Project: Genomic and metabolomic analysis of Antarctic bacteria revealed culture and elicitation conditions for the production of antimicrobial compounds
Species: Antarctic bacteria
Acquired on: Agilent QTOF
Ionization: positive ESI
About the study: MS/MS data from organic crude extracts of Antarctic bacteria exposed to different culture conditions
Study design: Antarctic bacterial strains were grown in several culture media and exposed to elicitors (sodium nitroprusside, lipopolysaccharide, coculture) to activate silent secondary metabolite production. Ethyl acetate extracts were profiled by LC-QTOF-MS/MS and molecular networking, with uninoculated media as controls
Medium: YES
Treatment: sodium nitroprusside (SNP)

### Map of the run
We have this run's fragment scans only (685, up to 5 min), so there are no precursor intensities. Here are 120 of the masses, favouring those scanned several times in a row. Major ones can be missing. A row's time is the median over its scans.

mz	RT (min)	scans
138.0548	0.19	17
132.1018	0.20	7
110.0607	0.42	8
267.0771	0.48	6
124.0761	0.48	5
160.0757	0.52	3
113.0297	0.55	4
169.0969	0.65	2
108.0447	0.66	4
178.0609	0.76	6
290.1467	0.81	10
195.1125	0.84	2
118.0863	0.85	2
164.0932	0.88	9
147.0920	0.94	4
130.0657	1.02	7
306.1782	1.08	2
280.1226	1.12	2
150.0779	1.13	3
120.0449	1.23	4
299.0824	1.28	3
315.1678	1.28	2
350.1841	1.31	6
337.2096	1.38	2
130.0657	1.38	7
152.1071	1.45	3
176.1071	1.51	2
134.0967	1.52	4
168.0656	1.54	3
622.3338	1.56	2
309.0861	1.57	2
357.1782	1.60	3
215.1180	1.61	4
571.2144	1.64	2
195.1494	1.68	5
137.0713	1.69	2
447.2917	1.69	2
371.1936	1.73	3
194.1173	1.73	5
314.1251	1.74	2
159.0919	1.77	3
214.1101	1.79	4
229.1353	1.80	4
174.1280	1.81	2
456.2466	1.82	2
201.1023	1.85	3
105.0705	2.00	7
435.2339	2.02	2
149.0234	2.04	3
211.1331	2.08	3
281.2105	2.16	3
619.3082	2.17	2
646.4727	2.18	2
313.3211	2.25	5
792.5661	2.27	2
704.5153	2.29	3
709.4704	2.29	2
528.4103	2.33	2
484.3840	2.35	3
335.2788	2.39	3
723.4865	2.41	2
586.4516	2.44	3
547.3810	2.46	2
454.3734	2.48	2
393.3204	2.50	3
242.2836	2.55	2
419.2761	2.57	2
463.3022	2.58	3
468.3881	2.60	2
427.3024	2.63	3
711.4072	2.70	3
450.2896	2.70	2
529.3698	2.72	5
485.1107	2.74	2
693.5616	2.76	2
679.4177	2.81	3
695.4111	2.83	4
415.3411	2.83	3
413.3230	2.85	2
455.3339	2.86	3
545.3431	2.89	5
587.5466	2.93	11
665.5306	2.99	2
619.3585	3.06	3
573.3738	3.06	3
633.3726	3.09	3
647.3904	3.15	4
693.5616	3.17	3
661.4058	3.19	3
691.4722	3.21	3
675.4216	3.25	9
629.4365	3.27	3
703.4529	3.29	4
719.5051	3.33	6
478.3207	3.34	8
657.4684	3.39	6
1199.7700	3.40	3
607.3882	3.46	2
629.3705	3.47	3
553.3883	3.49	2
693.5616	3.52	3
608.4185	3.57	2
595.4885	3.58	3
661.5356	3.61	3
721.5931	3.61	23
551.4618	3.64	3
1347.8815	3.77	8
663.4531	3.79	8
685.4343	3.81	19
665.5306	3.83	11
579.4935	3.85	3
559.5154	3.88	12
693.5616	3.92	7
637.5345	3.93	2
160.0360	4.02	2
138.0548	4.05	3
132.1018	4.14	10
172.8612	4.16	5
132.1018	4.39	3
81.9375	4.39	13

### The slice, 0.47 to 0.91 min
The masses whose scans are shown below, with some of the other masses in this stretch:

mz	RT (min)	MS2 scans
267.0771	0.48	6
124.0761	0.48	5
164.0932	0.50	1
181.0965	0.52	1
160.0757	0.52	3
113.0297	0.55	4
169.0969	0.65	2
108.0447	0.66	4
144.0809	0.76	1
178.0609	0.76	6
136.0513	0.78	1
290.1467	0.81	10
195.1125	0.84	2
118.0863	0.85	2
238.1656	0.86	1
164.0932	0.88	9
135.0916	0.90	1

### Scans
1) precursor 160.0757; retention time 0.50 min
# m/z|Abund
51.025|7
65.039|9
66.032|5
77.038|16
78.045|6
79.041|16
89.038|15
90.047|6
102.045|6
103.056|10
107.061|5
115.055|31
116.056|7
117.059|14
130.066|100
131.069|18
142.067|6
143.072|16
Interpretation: [M+H]+ of C10H9NO; best candidate, uncertain: quinolin-4-ylmethanol, OCc1ccnc2ccccc12.
Peaks:
m/z 65.039 C5H5+ loss of C5H5NO
m/z 66.032 C4H4N+ loss of C6H6O
m/z 77.038 C6H5+ loss of C4H5NO
m/z 89.038 C7H5+ loss of C3H5NO
m/z 115.055 C9H7+ loss of CH3NO
m/z 130.066 C9H8N+ loss of CH2O
Chance of each structure for C10H9NO [M+H]+:
quinolin-4-ylmethanol, OCc1ccnc2ccccc12 (66%)
not listed (34%)

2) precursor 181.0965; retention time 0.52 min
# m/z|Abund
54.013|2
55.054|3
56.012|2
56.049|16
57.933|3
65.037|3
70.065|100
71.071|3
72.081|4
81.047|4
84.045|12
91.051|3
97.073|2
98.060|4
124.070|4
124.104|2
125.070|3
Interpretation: Ion formula C9H13N2O2+; adduct and structure open. This scan alone may not settle the call.
Peaks:
m/z 56.049 C3H6N+ loss of C6H7NO2
m/z 70.065 C4H8N+ loss of C5H5NO2
m/z 72.081 C4H10N+ loss of C5H3NO2
m/z 84.045 C4H6NO+ loss of C5H7NO
Chance of each structure for C9H12N2O2 [M+H]+:
CC=C1NC(=O)C2CCCN2C1=O (16%)
not listed (84%)

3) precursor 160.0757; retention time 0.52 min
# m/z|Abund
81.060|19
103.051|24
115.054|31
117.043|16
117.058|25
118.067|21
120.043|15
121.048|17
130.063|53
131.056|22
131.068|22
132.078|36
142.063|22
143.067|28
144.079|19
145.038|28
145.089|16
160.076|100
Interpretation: Best ion formula, uncertain: C10H10NO+. Some main peaks are unassigned, so the spectrum may be mixed.

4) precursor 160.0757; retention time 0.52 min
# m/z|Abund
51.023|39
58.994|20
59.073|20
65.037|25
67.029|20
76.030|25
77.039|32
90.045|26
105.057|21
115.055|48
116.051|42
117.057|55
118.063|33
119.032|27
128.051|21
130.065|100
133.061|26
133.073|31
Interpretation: Ion C10H10NO+, likely [M+H]+ of C10H9NO; structure open.
Peaks:
m/z 51.023 C4H3+ loss of C6H7NO
m/z 65.037 C5H5+ loss of C5H5NO
m/z 77.039 C6H5+ loss of C4H5NO
m/z 115.055 C9H7+ loss of CH3NO
m/z 116.051 C8H6N+ loss of C2H4O
m/z 118.063 C8H8N+ loss of C2H2O
m/z 130.065 C9H8N+ loss of CH2O
Chance of each structure for C10H9NO [M+H]+:
Hydroxymethylquinoline, Cc1cc(O)c2ccccc2n1 (7%)
1-methyl-2-quinolinone, Cn1c(=O)ccc2ccccc21 (6%)
quinolin-4-ylmethanol, OCc1ccnc2ccccc12 (5%)
not listed (82%)

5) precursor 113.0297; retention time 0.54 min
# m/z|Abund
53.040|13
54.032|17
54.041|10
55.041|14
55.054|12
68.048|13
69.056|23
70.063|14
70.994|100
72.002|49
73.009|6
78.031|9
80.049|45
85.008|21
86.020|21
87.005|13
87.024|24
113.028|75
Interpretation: Mass differences fit HCN to 86.020. By mass alone: 54.032 C3H4N+, 53.040 C4H5+.

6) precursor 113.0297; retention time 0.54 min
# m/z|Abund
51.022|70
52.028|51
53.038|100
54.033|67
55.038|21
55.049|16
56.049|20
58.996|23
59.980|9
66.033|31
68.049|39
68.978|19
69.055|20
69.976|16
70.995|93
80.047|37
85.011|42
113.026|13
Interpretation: By mass alone: 54.033 C3H4N+.

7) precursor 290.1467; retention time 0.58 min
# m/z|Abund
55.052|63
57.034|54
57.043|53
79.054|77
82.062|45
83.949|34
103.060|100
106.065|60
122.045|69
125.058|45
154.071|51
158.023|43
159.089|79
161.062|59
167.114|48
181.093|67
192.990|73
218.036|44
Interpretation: By mass alone: 106.065 C7H8N+, 79.054 C6H7+, 57.043 C2H5N2+, 57.034 C3H5O+.

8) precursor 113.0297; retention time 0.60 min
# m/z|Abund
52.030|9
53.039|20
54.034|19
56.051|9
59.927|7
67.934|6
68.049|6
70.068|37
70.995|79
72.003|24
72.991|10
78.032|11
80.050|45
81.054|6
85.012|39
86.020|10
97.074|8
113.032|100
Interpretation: Mass differences fit HCN to 86.020. By mass alone: 80.050 C5H6N+, 68.049 C4H6N+, 54.034 C3H4N+, 53.039 C4H5+.

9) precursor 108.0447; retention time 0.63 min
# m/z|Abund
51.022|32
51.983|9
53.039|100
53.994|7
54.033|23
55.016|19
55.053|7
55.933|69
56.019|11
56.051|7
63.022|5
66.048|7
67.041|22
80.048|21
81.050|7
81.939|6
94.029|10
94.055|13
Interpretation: Ion C6H6NO+, likely [M+H]+ of C6H5NO; structure open. This scan alone may not settle the call.
Peaks:
m/z 51.022 C4H3+ loss of C2H3NO
m/z 53.039 C4H5+ loss of C2HNO
m/z 54.033 C3H4N+ loss of C3H2O
m/z 55.016 C3H3O+ loss of C3H3N
m/z 63.022 C5H3+ loss of CH3NO
m/z 80.048 C5H6N+ loss of CO
m/z 94.029 C5H4NO+ loss of CH2
Chance of each structure for C6H5NO [M+H]+:
C=C1C=CN=CC1=O (in silico) (5%)
5-methylidenepyridin-2-one, C=C1C=CC(=O)N=C1 (4%)
3-methylidenepyridin-4-one, C=C1C=NC=CC1=O (3%)
not listed (88%)

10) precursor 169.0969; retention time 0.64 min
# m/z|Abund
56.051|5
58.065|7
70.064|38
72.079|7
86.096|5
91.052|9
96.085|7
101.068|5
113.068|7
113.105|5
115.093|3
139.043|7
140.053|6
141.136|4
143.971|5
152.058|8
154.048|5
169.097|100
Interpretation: Ion C8H13N2O2+, likely [M+H]+ of C8H12N2O2; structure open.
Peaks:
m/z 58.065 C3H8N+ loss of C5H5NO2
m/z 70.064 C4H8N+ loss of C4H5NO2
m/z 72.079 C4H10N+ loss of C4H3NO2
m/z 86.096 C5H12N+ loss of C3HNO2
m/z 91.052 C2H7N2O2+ loss of C6H6
m/z 113.105 C6H13N2+ loss of C2O2
m/z 169.097 C8H13N2O2+ precursor
Chance of each structure for C8H12N2O2 [M+H]+:
Cyclo(-Ala-Pro), CC1N=C(O)C2CCCN2C1=O (20%)
not listed (80%)

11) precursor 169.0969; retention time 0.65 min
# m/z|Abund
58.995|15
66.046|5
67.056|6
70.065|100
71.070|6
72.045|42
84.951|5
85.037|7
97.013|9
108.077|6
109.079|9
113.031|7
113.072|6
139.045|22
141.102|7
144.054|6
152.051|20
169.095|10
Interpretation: Ion C8H13N2O2+, likely [M+H]+ of C8H12N2O2; structure open.
Peaks:
m/z 67.056 C5H7+ loss of C3H6N2O2
m/z 70.065 C4H8N+ loss of C4H5NO2
m/z 72.045 C3H6NO+ loss of C5H7NO
m/z 113.072 C5H9N2O+ loss of C3H4O
m/z 141.102 C7H13N2O+ loss of CO
m/z 169.095 C8H13N2O2+ precursor
Chance of each structure for C8H12N2O2 [M+H]+:
Cyclo(-Ala-Pro), CC1N=C(O)C2CCCN2C1=O (38%)
not listed (62%)

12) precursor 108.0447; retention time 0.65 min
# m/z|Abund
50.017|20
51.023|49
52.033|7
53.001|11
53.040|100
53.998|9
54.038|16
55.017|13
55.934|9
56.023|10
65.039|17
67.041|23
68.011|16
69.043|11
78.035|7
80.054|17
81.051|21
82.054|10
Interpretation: Ion C6H6NO+, likely [M+H]+ of C6H5NO; structure open.
Peaks:
m/z 51.023 C4H3+ loss of C2H3NO
m/z 53.001 C3HO+ loss of C3H5N
m/z 53.040 C4H5+ loss of C2HNO
m/z 53.998 C2NO+ loss of C4H6
m/z 55.017 C3H3O+ loss of C3H3N
m/z 65.039 C5H5+ loss of HNCO
Chance of each structure for C6H5NO [M+H]+:
Nitrosobenzene, O=Nc1ccccc1 (21%)
Pyridine-3-carbaldehyde, O=Cc1cccnc1 (16%)
Pyridine-4-carbaldehyde, O=Cc1ccncc1 (5%)
Pyridine-2-carbaldehyde, O=Cc1ccccn1 (4%)
not listed (54%)

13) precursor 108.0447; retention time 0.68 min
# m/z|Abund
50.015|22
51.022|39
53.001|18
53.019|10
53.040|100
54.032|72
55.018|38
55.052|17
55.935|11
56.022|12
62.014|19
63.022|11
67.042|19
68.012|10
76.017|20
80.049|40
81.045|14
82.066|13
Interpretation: Ion C6H6NO+, likely [M+H]+ of C6H5NO; structure open.
Peaks:
m/z 51.022 C4H3+ loss of C2H3NO
m/z 53.001 C3HO+ loss of C3H5N
m/z 53.040 C4H5+ loss of C2HNO
m/z 54.032 C3H4N+ loss of C3H2O
m/z 55.018 C3H3O+ loss of C3H3N
m/z 63.022 C5H3+ loss of CH3NO
m/z 68.012 C3H2NO+ loss of C3H4
m/z 80.049 C5H6N+ loss of CO
Chance of each structure for C6H5NO [M+H]+:
C=C1C=CN=CC1=O (in silico) (5%)
5-methylidenepyridin-2-one, C=C1C=CC(=O)N=C1 (4%)
3-methylidenepyridin-4-one, C=C1C=NC=CC1=O (4%)
not listed (87%)

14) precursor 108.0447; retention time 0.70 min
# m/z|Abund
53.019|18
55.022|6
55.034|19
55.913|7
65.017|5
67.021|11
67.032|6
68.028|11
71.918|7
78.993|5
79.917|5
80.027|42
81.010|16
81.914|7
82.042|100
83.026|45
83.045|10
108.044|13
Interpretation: Best ion formula, uncertain: C6H6NO+. This ion alone may not settle the call.

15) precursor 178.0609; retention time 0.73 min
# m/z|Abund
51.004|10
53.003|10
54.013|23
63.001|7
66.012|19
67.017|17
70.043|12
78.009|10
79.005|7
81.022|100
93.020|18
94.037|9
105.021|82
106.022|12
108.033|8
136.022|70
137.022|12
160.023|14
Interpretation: Best ion formula, uncertain: C8H8N3O2+.
Peaks:
m/z 53.003 C3HO+ loss of C5H7N3O
m/z 67.017 C4H3O+ loss of C4H5N3O
m/z 78.009 C3N3+ loss of C5H8O2

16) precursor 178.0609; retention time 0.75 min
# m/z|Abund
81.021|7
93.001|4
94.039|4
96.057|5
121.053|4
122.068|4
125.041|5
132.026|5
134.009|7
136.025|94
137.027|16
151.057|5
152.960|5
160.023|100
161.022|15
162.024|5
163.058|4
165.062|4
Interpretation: Best ion formula, uncertain: C8H8N3O2+. This scan alone may not settle the call.

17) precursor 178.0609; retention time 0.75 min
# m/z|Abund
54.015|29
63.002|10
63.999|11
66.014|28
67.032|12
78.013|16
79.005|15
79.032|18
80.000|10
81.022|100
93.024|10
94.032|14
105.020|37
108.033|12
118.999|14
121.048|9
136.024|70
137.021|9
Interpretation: Best ion formula, uncertain: C8H8N3O2+. This scan alone may not settle the call. Some main peaks are unassigned, so the spectrum may be mixed.

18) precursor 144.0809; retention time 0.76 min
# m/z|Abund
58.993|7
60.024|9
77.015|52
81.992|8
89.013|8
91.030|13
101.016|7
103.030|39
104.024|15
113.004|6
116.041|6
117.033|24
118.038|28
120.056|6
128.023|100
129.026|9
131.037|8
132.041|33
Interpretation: Best ion formula, uncertain: C10H10N+. This scan alone may not settle the call. Some main peaks are unassigned, so the spectrum may be mixed.

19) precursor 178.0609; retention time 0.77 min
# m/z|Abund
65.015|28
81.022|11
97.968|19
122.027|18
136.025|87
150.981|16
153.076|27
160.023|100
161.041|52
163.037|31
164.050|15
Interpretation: Best ion formula, uncertain: C8H8N3O2+. This scan alone may not settle the call.

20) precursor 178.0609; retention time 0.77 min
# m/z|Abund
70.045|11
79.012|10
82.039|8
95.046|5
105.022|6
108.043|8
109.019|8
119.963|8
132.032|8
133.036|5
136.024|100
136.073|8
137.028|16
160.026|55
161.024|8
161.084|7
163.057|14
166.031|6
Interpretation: Best ion formula, uncertain: C8H8N3O2+. This scan alone may not settle the call.

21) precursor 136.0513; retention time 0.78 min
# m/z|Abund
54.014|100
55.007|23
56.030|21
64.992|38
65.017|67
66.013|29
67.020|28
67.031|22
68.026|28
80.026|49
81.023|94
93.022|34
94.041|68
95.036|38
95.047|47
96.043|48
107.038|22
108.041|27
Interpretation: Mass differences fit C2H2O to 94.041.

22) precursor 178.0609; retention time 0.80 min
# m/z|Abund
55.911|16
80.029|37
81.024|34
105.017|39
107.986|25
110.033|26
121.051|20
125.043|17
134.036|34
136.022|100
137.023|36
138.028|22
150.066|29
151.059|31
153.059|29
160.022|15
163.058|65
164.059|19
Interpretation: Best ion formula, uncertain: C8H8N3O2+. This scan alone may not settle the call.

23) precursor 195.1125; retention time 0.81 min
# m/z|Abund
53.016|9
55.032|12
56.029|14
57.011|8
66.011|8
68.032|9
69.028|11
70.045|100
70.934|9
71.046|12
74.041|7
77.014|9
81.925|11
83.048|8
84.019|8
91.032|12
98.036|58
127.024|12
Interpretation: Best ion formula, uncertain: C10H15N2O2+. This scan alone may not settle the call. Some main peaks are unassigned, so the spectrum may be mixed.

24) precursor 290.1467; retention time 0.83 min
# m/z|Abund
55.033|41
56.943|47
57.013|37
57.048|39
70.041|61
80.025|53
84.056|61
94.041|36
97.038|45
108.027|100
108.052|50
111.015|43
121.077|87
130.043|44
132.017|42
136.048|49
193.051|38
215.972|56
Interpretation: No confident match or formula.

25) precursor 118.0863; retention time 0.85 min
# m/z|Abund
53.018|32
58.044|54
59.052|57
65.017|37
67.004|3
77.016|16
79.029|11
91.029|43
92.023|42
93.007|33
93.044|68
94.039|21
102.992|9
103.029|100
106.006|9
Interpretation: Best ion formula, uncertain: C5H12NO2+. This scan alone may not settle the call.

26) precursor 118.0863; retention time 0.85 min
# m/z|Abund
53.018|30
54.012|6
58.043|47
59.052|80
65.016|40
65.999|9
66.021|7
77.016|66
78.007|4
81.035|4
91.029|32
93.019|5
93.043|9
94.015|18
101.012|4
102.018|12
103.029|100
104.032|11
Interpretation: Best ion formula, uncertain: C5H12NO2+. This scan alone may not settle the call. Some main peaks are unassigned, so the spectrum may be mixed.

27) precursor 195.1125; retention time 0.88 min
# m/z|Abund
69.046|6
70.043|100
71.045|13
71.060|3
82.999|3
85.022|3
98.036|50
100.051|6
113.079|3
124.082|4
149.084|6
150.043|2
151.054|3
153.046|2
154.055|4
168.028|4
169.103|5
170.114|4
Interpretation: Best ion formula, uncertain: C10H15N2O2+. This scan alone may not settle the call. Some main peaks are unassigned, so the spectrum may be mixed.

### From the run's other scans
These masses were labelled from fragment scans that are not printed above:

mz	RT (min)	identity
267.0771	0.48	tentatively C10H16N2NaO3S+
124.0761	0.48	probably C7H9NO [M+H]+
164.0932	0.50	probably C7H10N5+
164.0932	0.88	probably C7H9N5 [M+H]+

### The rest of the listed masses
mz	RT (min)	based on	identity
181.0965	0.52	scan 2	probably C9H13N2O2+
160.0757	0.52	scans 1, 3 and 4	tentatively quinolin-4-ylmethanol, C10H9NO [M+H]+
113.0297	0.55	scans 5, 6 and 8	unknown
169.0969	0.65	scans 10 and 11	probably C8H12N2O2 [M+H]+
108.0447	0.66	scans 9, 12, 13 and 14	probably C6H5NO [M+H]+
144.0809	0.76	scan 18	tentatively C10H10N+ (the spectrum may be mixed)
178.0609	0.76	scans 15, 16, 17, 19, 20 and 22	tentatively C8H8N3O2+
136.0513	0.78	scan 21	unknown
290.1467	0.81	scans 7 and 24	unknown
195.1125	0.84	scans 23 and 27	tentatively C10H15N2O2+ (the spectrum may be mixed)
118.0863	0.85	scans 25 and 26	tentatively C5H12NO2+
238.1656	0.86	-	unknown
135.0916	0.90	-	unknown